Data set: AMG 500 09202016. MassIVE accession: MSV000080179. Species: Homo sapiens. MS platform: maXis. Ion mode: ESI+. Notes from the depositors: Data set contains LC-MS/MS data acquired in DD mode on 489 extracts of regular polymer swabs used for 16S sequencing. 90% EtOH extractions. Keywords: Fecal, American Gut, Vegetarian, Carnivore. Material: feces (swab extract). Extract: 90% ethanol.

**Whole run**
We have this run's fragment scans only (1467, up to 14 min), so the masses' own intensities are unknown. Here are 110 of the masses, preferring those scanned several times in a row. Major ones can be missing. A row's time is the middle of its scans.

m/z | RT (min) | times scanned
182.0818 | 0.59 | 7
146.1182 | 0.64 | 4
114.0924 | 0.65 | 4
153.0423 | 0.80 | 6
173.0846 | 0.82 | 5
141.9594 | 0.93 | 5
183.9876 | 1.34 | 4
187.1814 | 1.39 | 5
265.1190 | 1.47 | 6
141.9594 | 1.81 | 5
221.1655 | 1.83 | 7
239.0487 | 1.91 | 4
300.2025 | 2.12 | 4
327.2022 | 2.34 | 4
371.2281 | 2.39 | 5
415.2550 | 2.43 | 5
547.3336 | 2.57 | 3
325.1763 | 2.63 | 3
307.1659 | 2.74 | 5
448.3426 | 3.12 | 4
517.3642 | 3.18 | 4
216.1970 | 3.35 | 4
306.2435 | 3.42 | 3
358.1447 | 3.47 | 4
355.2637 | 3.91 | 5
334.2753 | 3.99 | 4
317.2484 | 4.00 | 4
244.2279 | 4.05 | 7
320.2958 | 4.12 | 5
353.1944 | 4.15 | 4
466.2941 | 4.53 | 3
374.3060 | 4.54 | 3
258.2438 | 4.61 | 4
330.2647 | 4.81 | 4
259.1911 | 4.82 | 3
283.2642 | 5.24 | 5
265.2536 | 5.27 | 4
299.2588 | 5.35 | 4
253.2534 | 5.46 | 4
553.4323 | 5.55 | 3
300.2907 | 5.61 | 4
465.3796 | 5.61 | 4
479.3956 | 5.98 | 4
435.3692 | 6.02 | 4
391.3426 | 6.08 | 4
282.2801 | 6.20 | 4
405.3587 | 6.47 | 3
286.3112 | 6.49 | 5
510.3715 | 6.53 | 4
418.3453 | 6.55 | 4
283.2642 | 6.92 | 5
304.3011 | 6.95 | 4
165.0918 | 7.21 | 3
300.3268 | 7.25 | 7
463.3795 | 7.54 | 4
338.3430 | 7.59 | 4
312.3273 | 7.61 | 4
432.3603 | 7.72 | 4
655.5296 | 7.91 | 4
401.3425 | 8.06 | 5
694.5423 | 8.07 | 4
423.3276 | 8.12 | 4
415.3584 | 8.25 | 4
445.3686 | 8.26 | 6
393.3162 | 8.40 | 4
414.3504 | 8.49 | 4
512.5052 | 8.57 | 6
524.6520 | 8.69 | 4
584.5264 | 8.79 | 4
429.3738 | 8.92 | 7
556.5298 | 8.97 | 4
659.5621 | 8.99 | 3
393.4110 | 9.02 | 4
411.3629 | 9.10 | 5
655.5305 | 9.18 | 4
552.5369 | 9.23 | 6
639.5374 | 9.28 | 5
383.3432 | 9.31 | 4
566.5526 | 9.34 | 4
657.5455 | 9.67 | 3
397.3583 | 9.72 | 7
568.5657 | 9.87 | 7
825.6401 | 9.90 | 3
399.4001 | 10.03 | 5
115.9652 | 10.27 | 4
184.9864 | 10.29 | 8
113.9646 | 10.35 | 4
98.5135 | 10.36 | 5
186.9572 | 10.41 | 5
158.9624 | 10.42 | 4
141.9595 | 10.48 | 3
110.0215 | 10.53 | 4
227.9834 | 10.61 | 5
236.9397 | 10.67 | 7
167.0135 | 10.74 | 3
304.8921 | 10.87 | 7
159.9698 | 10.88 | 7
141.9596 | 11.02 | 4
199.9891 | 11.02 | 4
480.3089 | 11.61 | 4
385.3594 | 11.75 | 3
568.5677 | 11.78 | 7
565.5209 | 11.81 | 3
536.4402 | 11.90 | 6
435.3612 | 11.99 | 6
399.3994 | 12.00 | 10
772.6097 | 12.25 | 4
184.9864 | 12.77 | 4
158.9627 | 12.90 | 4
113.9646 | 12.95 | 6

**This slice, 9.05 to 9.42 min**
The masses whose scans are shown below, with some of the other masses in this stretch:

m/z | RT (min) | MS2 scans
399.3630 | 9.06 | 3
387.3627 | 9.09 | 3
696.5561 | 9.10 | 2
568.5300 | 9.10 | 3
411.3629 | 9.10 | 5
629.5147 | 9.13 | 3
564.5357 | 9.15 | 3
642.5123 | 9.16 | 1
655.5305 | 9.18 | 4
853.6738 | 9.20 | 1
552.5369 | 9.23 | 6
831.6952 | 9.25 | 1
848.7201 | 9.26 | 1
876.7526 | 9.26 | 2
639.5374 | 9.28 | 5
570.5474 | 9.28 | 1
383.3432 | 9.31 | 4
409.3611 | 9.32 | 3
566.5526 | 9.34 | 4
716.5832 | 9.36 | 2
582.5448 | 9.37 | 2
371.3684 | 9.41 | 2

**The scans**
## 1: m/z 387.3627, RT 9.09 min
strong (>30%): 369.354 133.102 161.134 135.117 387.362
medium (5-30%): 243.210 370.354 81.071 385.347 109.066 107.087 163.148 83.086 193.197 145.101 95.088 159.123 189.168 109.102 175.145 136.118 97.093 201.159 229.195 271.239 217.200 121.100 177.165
Composition C27H47O+; not identified further. Class: Steroids and steroid derivatives.
Peaks: 387.362 = C27H47O+ precursor | 369.354 = C27H45+ loss of H2O | 229.195 = C17H25+ | 193.197 = C14H25+ | 177.165 = C13H21+ | 163.148 = C12H19+ | 161.134 = C12H17+ | 145.101 = C11H13+ | 135.117 = C10H15+ | 133.102 = C10H13+ | 109.102 = C8H13+ | 109.066 = C7H9O+ | 107.087 = C8H11+ | 83.086 = C6H11+ | 81.071 = C6H9+

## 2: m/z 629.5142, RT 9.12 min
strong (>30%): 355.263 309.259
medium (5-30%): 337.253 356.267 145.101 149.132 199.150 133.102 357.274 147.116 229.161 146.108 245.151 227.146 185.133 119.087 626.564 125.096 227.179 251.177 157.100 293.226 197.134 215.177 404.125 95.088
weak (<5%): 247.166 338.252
Best ion formula, uncertain: C40H69O5+. A better scan would help confirm this.

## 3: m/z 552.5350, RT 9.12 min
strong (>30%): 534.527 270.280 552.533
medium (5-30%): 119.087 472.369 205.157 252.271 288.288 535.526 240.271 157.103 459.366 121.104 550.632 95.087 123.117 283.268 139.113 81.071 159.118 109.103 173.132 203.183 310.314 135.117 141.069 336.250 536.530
Likely formula C35H69NO3 ([M+H]+, ion C35H70NO3+).
Peaks: 552.533 = C35H70NO3+ precursor | 534.527 = C35H68NO2+ loss of H2O | 310.314 = C20H40NO+ | 270.280 = C17H36NO+ | 252.271 = C17H34N+ | 240.271 = C16H34N+ | 159.118 = C12H15+ | 157.103 = C12H13+ | 139.113 = C9H15O+ | 135.117 = C10H15+ | 123.117 = C9H15+ | 119.087 = C9H11+ | 109.103 = C8H13+ | 81.071 = C6H9+

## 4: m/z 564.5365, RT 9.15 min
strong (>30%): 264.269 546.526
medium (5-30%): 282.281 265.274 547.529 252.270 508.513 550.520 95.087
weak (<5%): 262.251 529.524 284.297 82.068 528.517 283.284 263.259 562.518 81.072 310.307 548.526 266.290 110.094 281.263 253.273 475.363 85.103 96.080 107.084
Fragments are those of a ceramide. Mass fits Cer 18:1;O2/18:1, C36H69NO3, as [M+H]+.
Peaks: 550.520 = C35H68NO3+ loss of CH2 | 546.526 = C36H68NO2+ loss of H2O | 508.513 = C33H66NO2+ loss of C3H4O | 282.281 = C18H36NO+ | 264.269 = C18H34N+ | 252.270 = C17H34N+

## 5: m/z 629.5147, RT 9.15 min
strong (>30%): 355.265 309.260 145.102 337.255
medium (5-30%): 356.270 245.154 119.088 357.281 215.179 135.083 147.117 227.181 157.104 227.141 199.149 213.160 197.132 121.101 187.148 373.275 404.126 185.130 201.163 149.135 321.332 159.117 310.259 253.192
Likely formula C40H68O5 ([M+H]+, ion C40H69O5+). Class: Steroids and steroid derivatives.
Chance of each structure for C40H68O5 [M+H]+: 0.15 CCCCCCCCCCCCCCCC(=O)OC1CCC2(C)C(CCC3C2CC(=O)C2(C)C(C(C)CCC(=O)O)CCC32)C1 (in silico) | 0.03 CCCCCCCCCCCCCCCC(=O)OC(=O)CCC(C)C1CCC2C3CCC4CC(O)CCC4(C)C3CC(=O)C12C (in silico) | 0.82 not listed
Peaks: 373.275 = C24H37O3+ | 357.281 = C24H37O2+ | 355.265 = C24H35O2+ | 337.255 = C24H33O+ | 309.260 = C23H33+ | 245.154 = C16H21O2+ | 227.181 = C17H23+ | 199.149 = C15H19+ | 187.148 = C14H19+ | 159.117 = C12H15+ | 147.117 = C11H15+ | 145.102 = C11H13+ | 121.101 = C9H13+

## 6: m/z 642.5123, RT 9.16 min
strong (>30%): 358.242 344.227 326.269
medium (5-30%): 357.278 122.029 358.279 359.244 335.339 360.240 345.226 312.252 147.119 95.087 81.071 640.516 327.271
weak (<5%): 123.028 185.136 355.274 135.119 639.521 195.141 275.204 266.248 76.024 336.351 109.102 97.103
Best ion formula, uncertain: C37H72NO5S+.
Peaks: 358.279 = C20H40NO2S+ | 358.242 = C19H36NO3S+ | 345.226 = C22H33OS+ | 344.227 = C18H34NO3S+ | 326.269 = C19H36NO3+ | 275.204 = C18H27O2+ | 266.248 = C17H32NO+ | 185.136 = C11H21S+ | 123.028 = C7H7S+ | 81.071 = C6H9+

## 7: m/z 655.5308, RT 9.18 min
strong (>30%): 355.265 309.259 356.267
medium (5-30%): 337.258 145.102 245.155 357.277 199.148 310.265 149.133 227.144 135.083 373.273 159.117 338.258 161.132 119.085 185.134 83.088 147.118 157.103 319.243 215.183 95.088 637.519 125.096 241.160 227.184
Likely formula C42H70O5 ([M+H]+, ion C42H71O5+).
Chance of each structure for C42H70O5 [M+H]+: 0.19 12-keto lithocholic acid-oleic acid, CCCCCCCCC=CCCCCCCCC(=O)OC1CCC2(C)C(CCC3C2CC(=O)C2(C)C(C(C)CCC(=O)O)CCC32)C1 (in silico) | 0.81 not listed
Peaks: 637.519 = C42H69O4+ loss of H2O | 355.265 = C24H35O2+ | 319.243 = C24H31+ | 309.259 = C23H33+ | 245.155 = C16H21O2+ | 241.160 = C17H21O+ | 227.144 = C16H19O+ | 199.148 = C15H19+ | 185.134 = C14H17+ | 149.133 = C11H17+ | 147.118 = C11H15+ | 145.102 = C11H13+

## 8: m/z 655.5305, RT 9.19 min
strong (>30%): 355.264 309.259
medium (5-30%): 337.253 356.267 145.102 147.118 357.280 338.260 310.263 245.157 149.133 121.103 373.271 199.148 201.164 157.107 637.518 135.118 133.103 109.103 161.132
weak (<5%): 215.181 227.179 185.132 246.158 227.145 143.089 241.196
Likely formula C42H70O5 ([M+H]+, ion C42H71O5+). Class: Steroids and steroid derivatives.
Chance of each structure for C42H70O5 [M+H]+: 0.19 12-keto lithocholic acid-oleic acid, CCCCCCCCC=CCCCCCCCC(=O)OC1CCC2(C)C(CCC3C2CC(=O)C2(C)C(C(C)CCC(=O)O)CCC32)C1 (in silico) | 0.81 not listed
Peaks: 357.280 = C24H37O2+ | 355.264 = C24H35O2+ | 337.253 = C24H33O+ | 309.259 = C23H33+ | 227.145 = C16H19O+ | 215.181 = C16H23+ | 201.164 = C15H21+ | 199.148 = C15H19+ | 149.133 = C11H17+ | 147.118 = C11H15+ | 145.102 = C11H13+ | 135.118 = C10H15+

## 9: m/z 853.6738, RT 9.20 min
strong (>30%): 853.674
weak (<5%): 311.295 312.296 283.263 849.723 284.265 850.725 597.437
Composition C48H94NaO10+; not identified further. Another ion of the same compound would help confirm this.

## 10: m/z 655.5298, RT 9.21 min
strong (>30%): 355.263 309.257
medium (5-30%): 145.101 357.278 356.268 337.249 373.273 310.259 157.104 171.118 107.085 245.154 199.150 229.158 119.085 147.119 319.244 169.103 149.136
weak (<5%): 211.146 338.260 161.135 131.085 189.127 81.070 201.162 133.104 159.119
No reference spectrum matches. Formula: undetermined. Low-mass fragments fit 171.118 C13H15+, 169.103 C13H13+.

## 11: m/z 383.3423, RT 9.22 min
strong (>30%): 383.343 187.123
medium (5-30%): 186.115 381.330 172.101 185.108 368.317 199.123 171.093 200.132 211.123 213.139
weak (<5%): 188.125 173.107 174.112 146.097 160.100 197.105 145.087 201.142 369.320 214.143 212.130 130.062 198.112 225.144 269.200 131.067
Best ion formula, uncertain: C26H43N2+.
Peaks: 383.343 = C26H43N2+ precursor | 200.132 = C13H16N2+• | 199.123 = C13H15N2+ | 187.123 = C12H15N2+ | 185.108 = C12H13N2+ | 172.101 = C11H12N2+• | 171.093 = C11H11N2+ | 146.097 = C10H12N+

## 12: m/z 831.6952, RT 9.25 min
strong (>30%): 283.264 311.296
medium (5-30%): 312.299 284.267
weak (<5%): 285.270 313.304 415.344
Best ion formula, uncertain: C48H95O10+. Another ion of the same compound would help confirm this.
Peaks: 311.296 = C20H39O2+ | 283.264 = C18H35O2+

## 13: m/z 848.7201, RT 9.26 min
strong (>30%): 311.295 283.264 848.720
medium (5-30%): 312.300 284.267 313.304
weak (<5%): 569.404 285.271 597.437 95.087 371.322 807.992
Tentatively CCCCCCCCCCCCCCCCCC(=O)OCCOCCOCCOCCOCCOCCOCCOC(=O)CCCCCCCCCCCCCCC or a related isomer (C48H94O10, [M+NH4]+). Class: Glycerolipids.
Chance of each structure for C48H94O10 [M+NH4]+: 0.44 CCCCCCCCCCCCCCCCCC(=O)OCCOCCOCCOCCOCCOCCOCCOC(=O)CCCCCCCCCCCCCCC | 0.56 not listed
Peaks: 848.720 = C48H98NO10+ precursor | 311.295 = C20H39O2+ | 283.264 = C18H35O2+

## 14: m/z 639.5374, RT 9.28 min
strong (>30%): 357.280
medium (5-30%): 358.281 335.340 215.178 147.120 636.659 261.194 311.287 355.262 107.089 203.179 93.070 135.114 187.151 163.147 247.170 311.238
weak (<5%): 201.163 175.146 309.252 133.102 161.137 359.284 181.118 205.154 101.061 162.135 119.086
Composition C42H71O4+; not identified further. Class: Steroids and steroid derivatives.
Peaks: 357.280 = C24H37O2+ | 311.238 = C22H31O+ | 247.170 = C16H23O2+ | 133.102 = C10H13+ | 119.086 = C9H11+ | 93.070 = C7H9+

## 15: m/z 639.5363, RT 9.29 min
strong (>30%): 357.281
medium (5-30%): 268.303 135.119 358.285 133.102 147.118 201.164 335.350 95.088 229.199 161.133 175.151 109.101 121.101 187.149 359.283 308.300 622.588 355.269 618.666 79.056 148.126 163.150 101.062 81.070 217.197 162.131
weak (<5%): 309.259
Best ion formula, uncertain: C42H71O4+.
Peaks: 357.281 = C24H37O2+ | 309.259 = C23H33+ | 217.197 = C16H25+ | 201.164 = C15H21+ | 187.149 = C14H19+ | 163.150 = C12H19+ | 161.133 = C12H17+ | 147.118 = C11H15+ | 133.102 = C10H13+ | 121.101 = C9H13+ | 109.101 = C8H13+ | 81.070 = C6H9+

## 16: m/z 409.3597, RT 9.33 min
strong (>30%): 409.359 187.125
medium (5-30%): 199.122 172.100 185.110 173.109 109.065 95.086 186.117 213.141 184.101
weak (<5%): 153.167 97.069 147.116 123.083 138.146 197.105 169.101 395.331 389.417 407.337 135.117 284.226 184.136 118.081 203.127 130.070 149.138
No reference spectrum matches. Formula: undetermined. Low-mass fragments fit 173.109 C11H13N2+, 95.086 C7H11+.

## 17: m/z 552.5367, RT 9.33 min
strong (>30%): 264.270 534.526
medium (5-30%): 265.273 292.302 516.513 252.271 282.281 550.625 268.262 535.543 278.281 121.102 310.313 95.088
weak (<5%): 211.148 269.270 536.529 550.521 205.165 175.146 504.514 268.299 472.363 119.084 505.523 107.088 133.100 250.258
Level 3: Cer 18:1;O2/17:0 | C35H69NO3 | [M+H]+.
Peaks: 534.526 = C35H68NO2+ loss of H2O | 310.313 = C20H40NO+ | 292.302 = C20H38N+ | 282.281 = C18H36NO+ | 264.270 = C18H34N+ | 252.271 = C17H34N+ | 121.102 = C9H13+

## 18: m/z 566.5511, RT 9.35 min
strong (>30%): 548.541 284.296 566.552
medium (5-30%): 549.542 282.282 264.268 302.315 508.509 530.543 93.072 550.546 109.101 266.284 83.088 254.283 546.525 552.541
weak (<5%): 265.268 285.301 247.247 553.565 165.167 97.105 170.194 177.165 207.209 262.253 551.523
A weak lead: Cer 36:1;O2, C36H71NO3, [M+H]+. A better scan would help confirm this.
Peaks: 566.552 = C36H72NO3+ precursor | 552.541 = C35H70NO3+ loss of CH2 | 548.541 = C36H70NO2+ loss of H2O | 508.509 = C33H66NO2+ loss of C3H6O | 284.296 = C18H38NO+ | 282.282 = C18H36NO+ | 109.101 = C8H13+

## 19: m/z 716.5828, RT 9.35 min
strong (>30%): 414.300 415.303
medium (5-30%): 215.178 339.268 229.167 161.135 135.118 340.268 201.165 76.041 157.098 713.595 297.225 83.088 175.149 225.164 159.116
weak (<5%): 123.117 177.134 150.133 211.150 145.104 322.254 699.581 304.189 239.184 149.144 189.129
Likely formula C44H74O6 ([M+NH4]+, ion C44H78NO6+). A better scan would help confirm this.
Peaks: 211.150 = C16H19+ | 201.165 = C15H21+ | 175.149 = C13H19+ | 135.118 = C10H15+ | 123.117 = C9H15+

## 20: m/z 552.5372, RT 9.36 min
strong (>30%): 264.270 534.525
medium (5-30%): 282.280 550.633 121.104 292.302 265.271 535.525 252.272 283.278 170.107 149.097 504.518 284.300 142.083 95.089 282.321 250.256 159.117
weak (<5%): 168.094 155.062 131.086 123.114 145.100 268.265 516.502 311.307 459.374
Fragments are those of a ceramide. Mass fits Cer 18:1;O2/17:0, C35H69NO3, as [M+H]+.
Peaks: 534.525 = C35H68NO2+ loss of H2O | 504.518 = C34H66NO+ loss of CH4O2 | 292.302 = C20H38N+ | 282.280 = C18H36NO+ | 268.265 = C17H34NO+ | 264.270 = C18H34N+ | 250.256 = C17H32N+ | 149.097 = C10H13O+ | 131.086 = C10H11+

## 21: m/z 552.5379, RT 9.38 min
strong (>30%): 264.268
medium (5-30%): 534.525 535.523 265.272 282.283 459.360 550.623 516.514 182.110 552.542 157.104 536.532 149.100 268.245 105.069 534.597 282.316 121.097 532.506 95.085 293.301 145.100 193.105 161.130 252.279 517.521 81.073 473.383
[M+H]+ of Cer 18:1;O2/17:0, C35H69NO3 (rule-based lipid annotation).
Peaks: 552.542 = C35H70NO3+ precursor | 534.525 = C35H68NO2+ loss of H2O | 282.316 = C19H40N+

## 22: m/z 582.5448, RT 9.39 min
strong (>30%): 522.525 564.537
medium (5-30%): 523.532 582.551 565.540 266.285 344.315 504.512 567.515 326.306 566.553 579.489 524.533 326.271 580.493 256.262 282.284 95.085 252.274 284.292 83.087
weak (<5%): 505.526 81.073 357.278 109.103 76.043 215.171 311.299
Best ion formula, uncertain: C36H72NO4+.
Peaks: 582.551 = C36H72NO4+ precursor | 564.537 = C36H70NO3+ loss of H2O | 522.525 = C34H68NO2+ loss of C2H4O2 | 326.306 = C20H40NO2+ | 326.271 = C19H36NO3+ | 266.285 = C18H36N+

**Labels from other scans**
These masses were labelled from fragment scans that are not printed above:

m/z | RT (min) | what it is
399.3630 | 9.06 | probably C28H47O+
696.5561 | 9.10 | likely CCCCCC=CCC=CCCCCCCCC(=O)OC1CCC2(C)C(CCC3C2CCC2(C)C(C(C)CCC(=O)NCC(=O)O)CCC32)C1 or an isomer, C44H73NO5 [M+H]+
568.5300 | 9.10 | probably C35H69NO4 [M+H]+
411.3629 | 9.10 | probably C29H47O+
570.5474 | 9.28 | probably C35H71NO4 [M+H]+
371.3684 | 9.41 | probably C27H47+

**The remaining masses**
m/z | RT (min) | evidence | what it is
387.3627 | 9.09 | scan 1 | C27H47O+
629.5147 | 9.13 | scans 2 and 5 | probably C40H68O5 [M+H]+
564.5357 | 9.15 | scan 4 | Cer 18:1;O2/18:1, C36H69NO3 [M+H]+
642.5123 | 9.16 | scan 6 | tentatively C37H72NO5S+
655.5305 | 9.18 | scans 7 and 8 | probably C42H70O5 [M+H]+
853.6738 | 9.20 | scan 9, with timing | probably [M+Na]+ of the molecule that gives 848.7201 (C48H94O10), usually a lab contaminant
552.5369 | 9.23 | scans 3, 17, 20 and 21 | Cer 18:1;O2/17:0, C35H69NO3 [M+H]+
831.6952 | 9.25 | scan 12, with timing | probably [M+H]+ of the molecule that gives 848.7201 (C48H94O10), usually a lab contaminant
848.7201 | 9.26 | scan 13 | tentatively CCCCCCCCCCCCCCCCCC(=O)OCCOCCOCCOCCOCCOCCOCCOC(=O)CCCCCCCCCCCCCCC or an isomer, C48H94O10 [M+NH4]+, usually a lab contaminant
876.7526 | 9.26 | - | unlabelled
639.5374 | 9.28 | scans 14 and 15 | C42H71O4+
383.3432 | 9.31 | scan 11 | tentatively C26H43N2+
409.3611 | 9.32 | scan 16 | unlabelled
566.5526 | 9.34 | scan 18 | tentatively Cer 36:1;O2, C36H71NO3 [M+H]+
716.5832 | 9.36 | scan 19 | probably C44H74O6 [M+NH4]+
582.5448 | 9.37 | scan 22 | tentatively C36H72NO4+

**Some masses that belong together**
- At 9.26 min, 3 masses probably come from one molecule, tentatively CCCCCCCCCCCCCCCCCC(=O)OCCOCCOCCOCCOCCOCCOCCOC(=O)CCCCCCCCCCCCCCC or an isomer (C48H94O10), usually a lab contaminant: 848.7201 [M+NH4]+, 831.6952 [M+H]+ and 853.6738 [M+Na]+.